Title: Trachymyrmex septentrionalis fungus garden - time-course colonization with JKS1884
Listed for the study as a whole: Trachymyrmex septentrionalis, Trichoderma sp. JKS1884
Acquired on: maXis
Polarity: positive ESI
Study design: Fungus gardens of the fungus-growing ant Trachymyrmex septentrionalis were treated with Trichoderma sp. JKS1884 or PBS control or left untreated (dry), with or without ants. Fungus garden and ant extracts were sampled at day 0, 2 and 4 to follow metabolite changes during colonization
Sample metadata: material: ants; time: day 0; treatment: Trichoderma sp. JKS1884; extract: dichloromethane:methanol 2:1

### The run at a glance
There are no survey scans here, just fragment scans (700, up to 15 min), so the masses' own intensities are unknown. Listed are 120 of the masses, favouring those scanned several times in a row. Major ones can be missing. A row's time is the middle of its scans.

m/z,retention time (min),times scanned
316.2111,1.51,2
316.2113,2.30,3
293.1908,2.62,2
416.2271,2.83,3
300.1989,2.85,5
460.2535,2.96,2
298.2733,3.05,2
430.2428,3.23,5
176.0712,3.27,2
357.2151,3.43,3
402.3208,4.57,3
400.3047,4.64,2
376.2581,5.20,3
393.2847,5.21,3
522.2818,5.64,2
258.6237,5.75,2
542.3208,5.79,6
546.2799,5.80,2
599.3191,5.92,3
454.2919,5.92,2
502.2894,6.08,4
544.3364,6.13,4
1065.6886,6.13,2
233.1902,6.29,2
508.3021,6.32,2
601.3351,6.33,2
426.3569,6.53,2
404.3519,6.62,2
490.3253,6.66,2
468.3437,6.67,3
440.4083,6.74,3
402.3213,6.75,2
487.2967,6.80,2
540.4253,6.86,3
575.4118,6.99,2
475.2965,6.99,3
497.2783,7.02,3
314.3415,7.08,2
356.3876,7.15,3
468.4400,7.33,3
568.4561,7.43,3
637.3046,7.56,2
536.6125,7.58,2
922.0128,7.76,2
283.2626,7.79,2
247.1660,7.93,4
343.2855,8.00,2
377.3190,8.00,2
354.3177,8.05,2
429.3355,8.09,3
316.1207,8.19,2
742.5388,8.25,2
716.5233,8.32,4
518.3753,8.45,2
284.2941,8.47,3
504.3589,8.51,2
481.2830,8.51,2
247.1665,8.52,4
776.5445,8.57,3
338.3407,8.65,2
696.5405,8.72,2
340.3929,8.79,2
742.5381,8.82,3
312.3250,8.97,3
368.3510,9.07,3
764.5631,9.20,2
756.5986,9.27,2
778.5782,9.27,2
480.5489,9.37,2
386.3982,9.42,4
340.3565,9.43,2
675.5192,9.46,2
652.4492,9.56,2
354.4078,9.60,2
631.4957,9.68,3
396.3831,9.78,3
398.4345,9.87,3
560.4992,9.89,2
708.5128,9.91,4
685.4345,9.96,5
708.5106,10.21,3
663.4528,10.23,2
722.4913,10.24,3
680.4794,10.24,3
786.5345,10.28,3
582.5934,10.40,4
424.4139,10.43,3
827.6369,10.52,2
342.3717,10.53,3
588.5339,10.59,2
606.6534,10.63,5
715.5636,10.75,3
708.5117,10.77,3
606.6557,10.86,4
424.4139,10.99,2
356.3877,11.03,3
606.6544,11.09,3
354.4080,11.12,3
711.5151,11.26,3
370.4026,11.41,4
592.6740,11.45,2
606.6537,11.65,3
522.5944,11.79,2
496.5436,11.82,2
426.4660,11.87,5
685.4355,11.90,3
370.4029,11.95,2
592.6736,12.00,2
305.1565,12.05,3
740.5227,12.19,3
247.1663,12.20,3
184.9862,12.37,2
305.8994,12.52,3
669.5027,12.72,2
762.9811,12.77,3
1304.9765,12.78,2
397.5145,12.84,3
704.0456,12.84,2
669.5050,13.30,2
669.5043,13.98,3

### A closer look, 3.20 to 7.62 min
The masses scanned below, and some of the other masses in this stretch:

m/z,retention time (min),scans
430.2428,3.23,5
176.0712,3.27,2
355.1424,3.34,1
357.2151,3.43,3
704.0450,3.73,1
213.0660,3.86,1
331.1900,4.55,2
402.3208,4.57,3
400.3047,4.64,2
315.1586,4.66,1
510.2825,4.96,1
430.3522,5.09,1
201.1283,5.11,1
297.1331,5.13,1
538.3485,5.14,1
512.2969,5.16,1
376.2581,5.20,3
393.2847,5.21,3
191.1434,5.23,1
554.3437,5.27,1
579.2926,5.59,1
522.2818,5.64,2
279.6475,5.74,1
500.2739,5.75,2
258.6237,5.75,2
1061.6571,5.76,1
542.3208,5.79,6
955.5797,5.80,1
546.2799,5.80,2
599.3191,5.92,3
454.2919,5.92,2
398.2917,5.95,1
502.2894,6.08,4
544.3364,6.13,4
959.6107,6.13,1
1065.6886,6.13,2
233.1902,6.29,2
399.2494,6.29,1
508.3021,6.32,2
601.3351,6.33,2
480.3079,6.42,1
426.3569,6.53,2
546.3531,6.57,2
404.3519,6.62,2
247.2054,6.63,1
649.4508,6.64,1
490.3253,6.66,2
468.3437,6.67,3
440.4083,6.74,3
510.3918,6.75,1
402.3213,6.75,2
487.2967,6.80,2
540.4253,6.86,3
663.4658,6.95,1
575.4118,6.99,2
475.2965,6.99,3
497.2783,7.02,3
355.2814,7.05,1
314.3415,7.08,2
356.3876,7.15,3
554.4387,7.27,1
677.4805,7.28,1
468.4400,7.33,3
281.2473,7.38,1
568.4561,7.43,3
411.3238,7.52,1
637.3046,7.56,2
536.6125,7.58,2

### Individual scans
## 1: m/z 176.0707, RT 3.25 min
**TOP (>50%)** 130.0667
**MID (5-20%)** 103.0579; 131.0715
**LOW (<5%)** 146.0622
Tentatively Indole-3-acetic acid, O=C(O)Cc1c[nH]c2ccccc12 (C10H9NO2, [M+H]+). Estimated probability 0.67. Likely class: Indoles and derivatives. This scan alone may not settle the call.
Ranked candidates for C10H9NO2 [M+H]+:
67% Indole-3-acetic acid, O=C(O)Cc1c[nH]c2ccccc12
33% other
Peak formulas, by exact mass:
130.0667: C9H8N+ (loss of CH2O2)

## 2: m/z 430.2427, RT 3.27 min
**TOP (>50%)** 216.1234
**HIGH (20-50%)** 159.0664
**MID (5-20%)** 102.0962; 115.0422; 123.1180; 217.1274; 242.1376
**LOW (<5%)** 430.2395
[M+H]+ of C21H35NO8, probably COC(=O)CCC(=O)OCCN1C(C)(C)CC(OC(=O)CCC(=O)OC)CC1(C)C. Estimated probability 0.78. Likely class: Carboxylic acids and derivatives.
Ranked candidates for C21H35NO8 [M+H]+:
78% COC(=O)CCC(=O)OCCN1C(C)(C)CC(OC(=O)CCC(=O)OC)CC1(C)C
22% other
Peak formulas, by exact mass:
216.1234: C10H18NO4+
159.0664: C7H11O4+
123.1180: C9H15+
115.0422: C8H5N+•

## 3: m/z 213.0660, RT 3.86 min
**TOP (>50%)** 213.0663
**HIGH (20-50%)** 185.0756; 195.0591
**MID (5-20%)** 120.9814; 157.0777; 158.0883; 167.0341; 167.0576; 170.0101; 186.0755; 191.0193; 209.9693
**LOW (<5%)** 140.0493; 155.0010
Tentative composition C12H9N2O2+.

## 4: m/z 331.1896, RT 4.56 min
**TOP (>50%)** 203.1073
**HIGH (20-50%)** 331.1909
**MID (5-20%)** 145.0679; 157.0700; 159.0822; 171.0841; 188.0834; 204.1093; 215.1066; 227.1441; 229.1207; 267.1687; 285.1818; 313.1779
Ion C20H27O4+, likely [M+H]+ of C20H26O4; structure open. This scan alone may not settle the call. Estimated probability 0.84.
Ranked candidates for C20H26O4 [M+H]+:
46% 15-Hydroxy-7-oxodehydroabietic acid, CC(C)(O)c1ccc2c(c1)C(=O)CC1C(C)(C(=O)O)CCCC21C
3% CC(C)c1c(O)ccc2c1C(=O)CC1C(C)(C(=O)O)CCCC21C
51% other
Peak formulas, by exact mass:
331.1909: precursor
227.1441: C16H19O+ (loss of C4H8O3)
215.1066: C14H15O2+ (loss of C6H12O2)
203.1073: C13H15O2+ (loss of C7H12O2)
159.0822: C11H11O+ (loss of C9H16O3)

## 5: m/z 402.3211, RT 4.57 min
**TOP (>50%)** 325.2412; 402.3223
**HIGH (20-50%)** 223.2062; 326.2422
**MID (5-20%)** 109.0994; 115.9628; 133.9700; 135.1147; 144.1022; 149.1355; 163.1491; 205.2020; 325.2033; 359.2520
Tentative composition C22H44NO5+. This scan alone may not settle the call.

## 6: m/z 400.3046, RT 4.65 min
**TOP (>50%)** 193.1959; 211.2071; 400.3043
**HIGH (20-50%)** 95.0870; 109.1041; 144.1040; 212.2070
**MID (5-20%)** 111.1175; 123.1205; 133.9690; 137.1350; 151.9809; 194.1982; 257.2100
By mass alone: 111.1175 C8H15+.

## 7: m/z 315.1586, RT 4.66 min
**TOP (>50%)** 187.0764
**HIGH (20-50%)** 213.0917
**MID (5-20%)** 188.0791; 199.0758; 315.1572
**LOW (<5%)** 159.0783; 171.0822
Tentatively CC(=O)c1ccc2c(c1)C(=O)CC1C(C)(C(=O)O)CCCC21C (C19H22O4, [M+H]+). Estimated probability 0.60.
Ranked candidates for C19H22O4 [M+H]+:
60% CC(=O)c1ccc2c(c1)C(=O)CC1C(C)(C(=O)O)CCCC21C
40% other
Peak formulas, by exact mass:
315.1572: precursor
213.0917: C14H13O2+ (loss of C5H10O2)
199.0758: C13H11O2+ (loss of C6H12O2)
187.0764: C12H11O2+ (loss of C7H12O2)
171.0822: C12H11O+ (loss of C7H12O3)

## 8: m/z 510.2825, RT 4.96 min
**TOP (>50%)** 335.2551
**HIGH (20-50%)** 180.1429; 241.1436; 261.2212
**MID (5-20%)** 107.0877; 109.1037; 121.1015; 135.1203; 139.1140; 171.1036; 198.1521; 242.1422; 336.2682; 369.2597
By mass alone: 121.1015 C9H13+.

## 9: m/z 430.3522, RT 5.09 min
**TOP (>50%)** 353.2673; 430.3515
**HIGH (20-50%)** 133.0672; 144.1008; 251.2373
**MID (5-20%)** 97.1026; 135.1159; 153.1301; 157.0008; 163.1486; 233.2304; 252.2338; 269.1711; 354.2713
By mass alone: 163.1486 C12H19+, 97.1026 C7H13+.

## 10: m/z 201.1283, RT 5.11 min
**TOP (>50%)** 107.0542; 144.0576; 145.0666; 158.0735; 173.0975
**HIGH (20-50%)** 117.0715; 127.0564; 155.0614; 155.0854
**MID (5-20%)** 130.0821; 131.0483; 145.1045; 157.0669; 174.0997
Tentative composition C14H17O+. This scan alone may not settle the call. Estimated probability 0.88.
Peak formulas, by exact mass:
173.0975: C12H13O+ (loss of C2H4)
158.0735: C11H10O+•
155.0854: C12H11+ (loss of C2H6O)
144.0576: C10H8O+•

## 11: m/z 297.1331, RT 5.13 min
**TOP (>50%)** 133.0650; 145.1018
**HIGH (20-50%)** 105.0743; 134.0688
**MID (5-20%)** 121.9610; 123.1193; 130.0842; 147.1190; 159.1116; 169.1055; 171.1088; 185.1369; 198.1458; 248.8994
Tentative composition C15H21O6+. Estimated probability 0.55.
Ranked candidates for C15H20O6 [M+H]+:
22% Cyclocalopin A, CC1=CCC2(C(O)C1=O)C1C(C)COC(=O)C1OC2(C)O
78% other
Peak formulas, by exact mass:
145.1018: C11H13+ (loss of C4H8O6)
133.0650: C9H9O+ (loss of C6H12O5)

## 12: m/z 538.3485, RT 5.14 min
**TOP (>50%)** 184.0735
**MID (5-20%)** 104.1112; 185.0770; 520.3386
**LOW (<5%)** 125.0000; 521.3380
Likely the lipid LPC 18:1;O (C26H52NO8P, [M+H]+). This scan alone may not settle the call. Estimated probability 0.80.
Peak formulas, by exact mass:
184.0735: C5H15NO4P+
125.0000: C2H6O4P+

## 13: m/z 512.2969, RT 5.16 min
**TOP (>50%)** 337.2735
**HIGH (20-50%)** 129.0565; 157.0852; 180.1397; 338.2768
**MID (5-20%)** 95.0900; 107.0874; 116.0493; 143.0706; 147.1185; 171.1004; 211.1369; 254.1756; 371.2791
Neutral losses: C2H8NO4P to 371.2791. By mass alone: 147.1185 C11H15+, 116.0493 C8H6N+.

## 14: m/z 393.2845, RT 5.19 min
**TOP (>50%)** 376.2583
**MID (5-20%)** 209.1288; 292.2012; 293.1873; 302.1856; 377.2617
Tentative composition C21H37N4O3+. This ion alone may not settle the call.

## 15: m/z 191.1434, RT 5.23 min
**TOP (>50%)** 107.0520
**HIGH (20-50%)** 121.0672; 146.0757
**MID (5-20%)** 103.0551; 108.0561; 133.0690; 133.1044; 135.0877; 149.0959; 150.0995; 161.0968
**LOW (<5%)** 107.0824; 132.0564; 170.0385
Composition C13H19O+; not identified further. This scan alone may not settle the call. Much of the strong signal is not assigned to this ion.

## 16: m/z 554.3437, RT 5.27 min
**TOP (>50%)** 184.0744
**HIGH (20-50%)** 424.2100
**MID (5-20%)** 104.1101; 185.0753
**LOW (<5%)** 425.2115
Ion C26H53NO9P+, likely [M+H]+ of C26H52NO9P; structure open. Estimated probability 0.91. Likely class: Glycerophospholipids. This scan alone may not settle the call.
Ranked candidates for C26H52NO9P [M+H]+:
8% CC(=O)OC(COCCCCCCCCCCCCCCCC(=O)O)COP(=O)([O-])OCC[N+](C)(C)C
92% other
Peak formulas, by exact mass:
424.2100: C18H35NO8P+ (loss of C8H18O)
184.0744: C5H15NO4P+

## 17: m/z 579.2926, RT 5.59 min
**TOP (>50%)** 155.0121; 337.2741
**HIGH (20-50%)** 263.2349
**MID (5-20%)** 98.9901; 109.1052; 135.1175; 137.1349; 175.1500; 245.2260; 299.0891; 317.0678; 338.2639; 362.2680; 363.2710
Tentative composition C27H48O11P+. This ion alone may not settle the call. Estimated probability 0.76.
Peak formulas, by exact mass:
363.2710: C26H35O+
337.2741: C21H37O3+
317.0678: C16H13O7+
299.0891: C10H20O8P+
175.1500: C13H19+
155.0121: C3H8O5P+
135.1175: C10H15+

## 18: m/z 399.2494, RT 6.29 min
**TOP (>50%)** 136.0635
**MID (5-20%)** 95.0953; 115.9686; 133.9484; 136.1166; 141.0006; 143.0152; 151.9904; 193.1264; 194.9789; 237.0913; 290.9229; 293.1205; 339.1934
Tentative composition C18H40O7P+. This ion alone may not settle the call.

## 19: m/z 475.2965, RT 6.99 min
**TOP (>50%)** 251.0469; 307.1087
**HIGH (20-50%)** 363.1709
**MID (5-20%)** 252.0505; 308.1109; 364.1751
Tentative composition C28H44O4P+. This scan alone may not settle the call.

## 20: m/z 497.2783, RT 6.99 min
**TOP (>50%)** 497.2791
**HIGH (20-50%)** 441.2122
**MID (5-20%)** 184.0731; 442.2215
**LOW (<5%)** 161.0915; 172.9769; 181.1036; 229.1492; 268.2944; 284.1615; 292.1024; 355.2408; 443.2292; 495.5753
Tentative composition C24H41N4O5S+. This scan alone may not settle the call.

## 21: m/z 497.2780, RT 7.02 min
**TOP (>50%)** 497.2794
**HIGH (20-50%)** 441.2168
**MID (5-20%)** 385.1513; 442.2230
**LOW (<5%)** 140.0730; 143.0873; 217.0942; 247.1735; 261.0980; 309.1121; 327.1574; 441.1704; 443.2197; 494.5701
Tentative composition C24H41N4O5S+. This scan alone may not settle the call. Estimated probability 0.69.
Ranked candidates for C24H40N4O5S [M+H]+:
24% Cc1c(C)c(S(=O)(=O)NC(N)=NCCCC(N)C(=O)OC(C)(C)C)c(C)c2c1OC(C)(C)CC2
15% Cc1c(C)c(S(=O)(=O)NC(N)=NCCCCNC(=O)OC(C)(C)C)c(C)c2c1OC(C)(C)CC2
61% other
Peak formulas, by exact mass:
497.2794: precursor
441.2168: C20H33N4O5S+ (loss of C4H8)
247.1735: C13H27O2S+
217.0942: C7H13N4O4+

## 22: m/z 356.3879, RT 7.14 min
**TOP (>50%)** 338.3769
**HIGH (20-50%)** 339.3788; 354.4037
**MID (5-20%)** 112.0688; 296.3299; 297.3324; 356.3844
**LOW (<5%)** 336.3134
Composition C23H50NO+; not identified further. This scan alone may not settle the call.

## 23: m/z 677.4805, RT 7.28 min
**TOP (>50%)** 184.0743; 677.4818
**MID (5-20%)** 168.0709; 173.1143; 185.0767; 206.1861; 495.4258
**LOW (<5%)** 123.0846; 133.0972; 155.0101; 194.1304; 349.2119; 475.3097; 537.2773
By mass alone: 133.0972 C5H13N2O2+.

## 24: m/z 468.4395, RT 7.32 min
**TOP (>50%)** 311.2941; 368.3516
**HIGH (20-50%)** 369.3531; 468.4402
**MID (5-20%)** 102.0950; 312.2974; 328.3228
Composition C29H58NO3+; not identified further. This scan alone may not settle the call.

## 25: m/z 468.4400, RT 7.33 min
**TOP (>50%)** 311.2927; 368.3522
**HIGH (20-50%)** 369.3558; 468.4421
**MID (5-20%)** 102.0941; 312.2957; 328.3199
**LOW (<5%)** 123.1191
Composition C29H58NO3+; not identified further. This scan alone may not settle the call.

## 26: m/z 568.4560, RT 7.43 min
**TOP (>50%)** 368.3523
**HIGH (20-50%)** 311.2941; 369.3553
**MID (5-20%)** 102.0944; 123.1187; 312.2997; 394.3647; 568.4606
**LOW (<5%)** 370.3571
Ion C33H62NO6+, likely [M+H]+ of C33H61NO6; structure open. This scan alone may not settle the call. Estimated probability 0.82.
Ranked candidates for C33H61NO6 [M+H]+:
18% CCCCCCCCCCCCCCCCCC(=O)OCCN1C(C)(C)CC(OC(=O)CCC(=O)O)CC1(C)C (in silico)
82% other
Peak formulas, by exact mass:
568.4606: precursor
368.3523: C23H46NO2+

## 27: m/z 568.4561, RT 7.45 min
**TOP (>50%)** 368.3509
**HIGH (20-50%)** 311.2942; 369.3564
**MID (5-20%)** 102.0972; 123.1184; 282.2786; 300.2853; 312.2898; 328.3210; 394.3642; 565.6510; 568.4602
Tentative composition C33H62NO6+. This scan alone may not settle the call.

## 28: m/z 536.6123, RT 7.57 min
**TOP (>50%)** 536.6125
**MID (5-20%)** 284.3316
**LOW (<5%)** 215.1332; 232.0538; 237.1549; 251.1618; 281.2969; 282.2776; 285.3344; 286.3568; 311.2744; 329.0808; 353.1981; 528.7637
Tentative composition C37H78N+.

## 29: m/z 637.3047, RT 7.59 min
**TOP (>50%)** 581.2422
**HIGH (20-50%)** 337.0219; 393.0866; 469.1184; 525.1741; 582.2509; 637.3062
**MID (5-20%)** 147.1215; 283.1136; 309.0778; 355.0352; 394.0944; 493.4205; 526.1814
Tentative composition C33H51O8P2+.

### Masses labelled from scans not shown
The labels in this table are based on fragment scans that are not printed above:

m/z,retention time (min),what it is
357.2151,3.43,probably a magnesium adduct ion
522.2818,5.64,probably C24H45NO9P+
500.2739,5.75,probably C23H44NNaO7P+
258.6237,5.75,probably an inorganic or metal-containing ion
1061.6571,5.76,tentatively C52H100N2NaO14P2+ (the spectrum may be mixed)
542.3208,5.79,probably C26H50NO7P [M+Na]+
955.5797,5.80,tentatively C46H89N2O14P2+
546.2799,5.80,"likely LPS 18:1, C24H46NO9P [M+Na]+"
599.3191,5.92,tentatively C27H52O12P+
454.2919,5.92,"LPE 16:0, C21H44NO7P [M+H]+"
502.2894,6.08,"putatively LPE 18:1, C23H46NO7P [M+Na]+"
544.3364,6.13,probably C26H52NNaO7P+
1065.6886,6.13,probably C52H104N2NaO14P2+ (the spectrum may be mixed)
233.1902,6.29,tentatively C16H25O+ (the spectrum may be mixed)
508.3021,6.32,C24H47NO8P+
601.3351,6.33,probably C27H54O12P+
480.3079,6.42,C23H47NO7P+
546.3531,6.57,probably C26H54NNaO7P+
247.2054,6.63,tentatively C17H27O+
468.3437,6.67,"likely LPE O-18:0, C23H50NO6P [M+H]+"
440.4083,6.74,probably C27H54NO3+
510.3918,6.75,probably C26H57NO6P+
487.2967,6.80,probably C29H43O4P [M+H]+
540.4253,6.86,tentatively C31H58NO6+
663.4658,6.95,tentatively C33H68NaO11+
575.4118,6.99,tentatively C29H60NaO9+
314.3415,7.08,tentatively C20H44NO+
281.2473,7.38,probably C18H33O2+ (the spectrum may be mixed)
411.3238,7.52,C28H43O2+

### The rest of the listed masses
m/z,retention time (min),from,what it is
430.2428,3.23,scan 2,"likely COC(=O)CCC(=O)OCCN1C(C)(C)CC(OC(=O)CCC(=O)OC)CC1(C)C, C21H35NO8 [M+H]+, usually a lab contaminant"
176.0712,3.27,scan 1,"tentatively Indole-3-acetic acid, C10H9NO2 [M+H]+"
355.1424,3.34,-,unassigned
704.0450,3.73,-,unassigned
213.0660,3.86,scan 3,tentatively C12H9N2O2+
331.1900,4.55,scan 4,probably C20H26O4 [M+H]+
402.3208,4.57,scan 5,tentatively C22H44NO5+
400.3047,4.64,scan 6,unassigned
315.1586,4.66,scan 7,"tentatively CC(=O)c1ccc2c(c1)C(=O)CC1C(C)(C(=O)O)CCCC21C, C19H22O4 [M+H]+"
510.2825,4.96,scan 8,unassigned
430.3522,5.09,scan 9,unassigned
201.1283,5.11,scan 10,tentatively C14H17O+
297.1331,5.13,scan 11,tentatively C15H21O6+
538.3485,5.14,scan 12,"likely LPC 18:1;O, C26H52NO8P [M+H]+"
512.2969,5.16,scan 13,unassigned
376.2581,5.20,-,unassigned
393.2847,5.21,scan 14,tentatively C21H37N4O3+
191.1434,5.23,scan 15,probably C13H19O+ (the spectrum may be mixed)
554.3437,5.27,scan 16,probably C26H52NO9P [M+H]+
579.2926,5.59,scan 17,tentatively C27H48O11P+
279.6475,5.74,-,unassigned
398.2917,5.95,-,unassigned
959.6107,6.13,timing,probably [2M+H]+ of the molecule that gives 502.2894 (putatively LPE 18:1)
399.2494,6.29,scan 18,tentatively C18H40O7P+
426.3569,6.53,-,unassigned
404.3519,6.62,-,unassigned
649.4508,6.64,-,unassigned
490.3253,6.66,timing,probably [M+Na]+ of the molecule that gives 468.3437 (likely LPE O-18:0)
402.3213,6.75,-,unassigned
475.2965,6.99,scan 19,tentatively C28H44O4P+
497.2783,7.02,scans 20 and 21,tentatively C24H41N4O5S+
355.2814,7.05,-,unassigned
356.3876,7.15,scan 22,probably C23H50NO+
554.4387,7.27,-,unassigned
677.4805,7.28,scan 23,unassigned
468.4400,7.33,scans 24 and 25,probably C29H58NO3+
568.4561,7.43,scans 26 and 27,probably C33H61NO6 [M+H]+
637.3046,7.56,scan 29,tentatively C33H51O8P2+
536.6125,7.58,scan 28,tentatively C37H78N+

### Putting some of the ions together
- At 6.08 min, 2 masses probably come from one molecule, putatively LPE 18:1 (C23H46NO7P): 502.2894 [M+Na]+ and 959.6107 [2M+H]+.
- At 6.67 min, 2 masses probably come from one molecule, likely LPE O-18:0 (C23H50NO6P): 468.3437 [M+H]+ and 490.3253 [M+Na]+.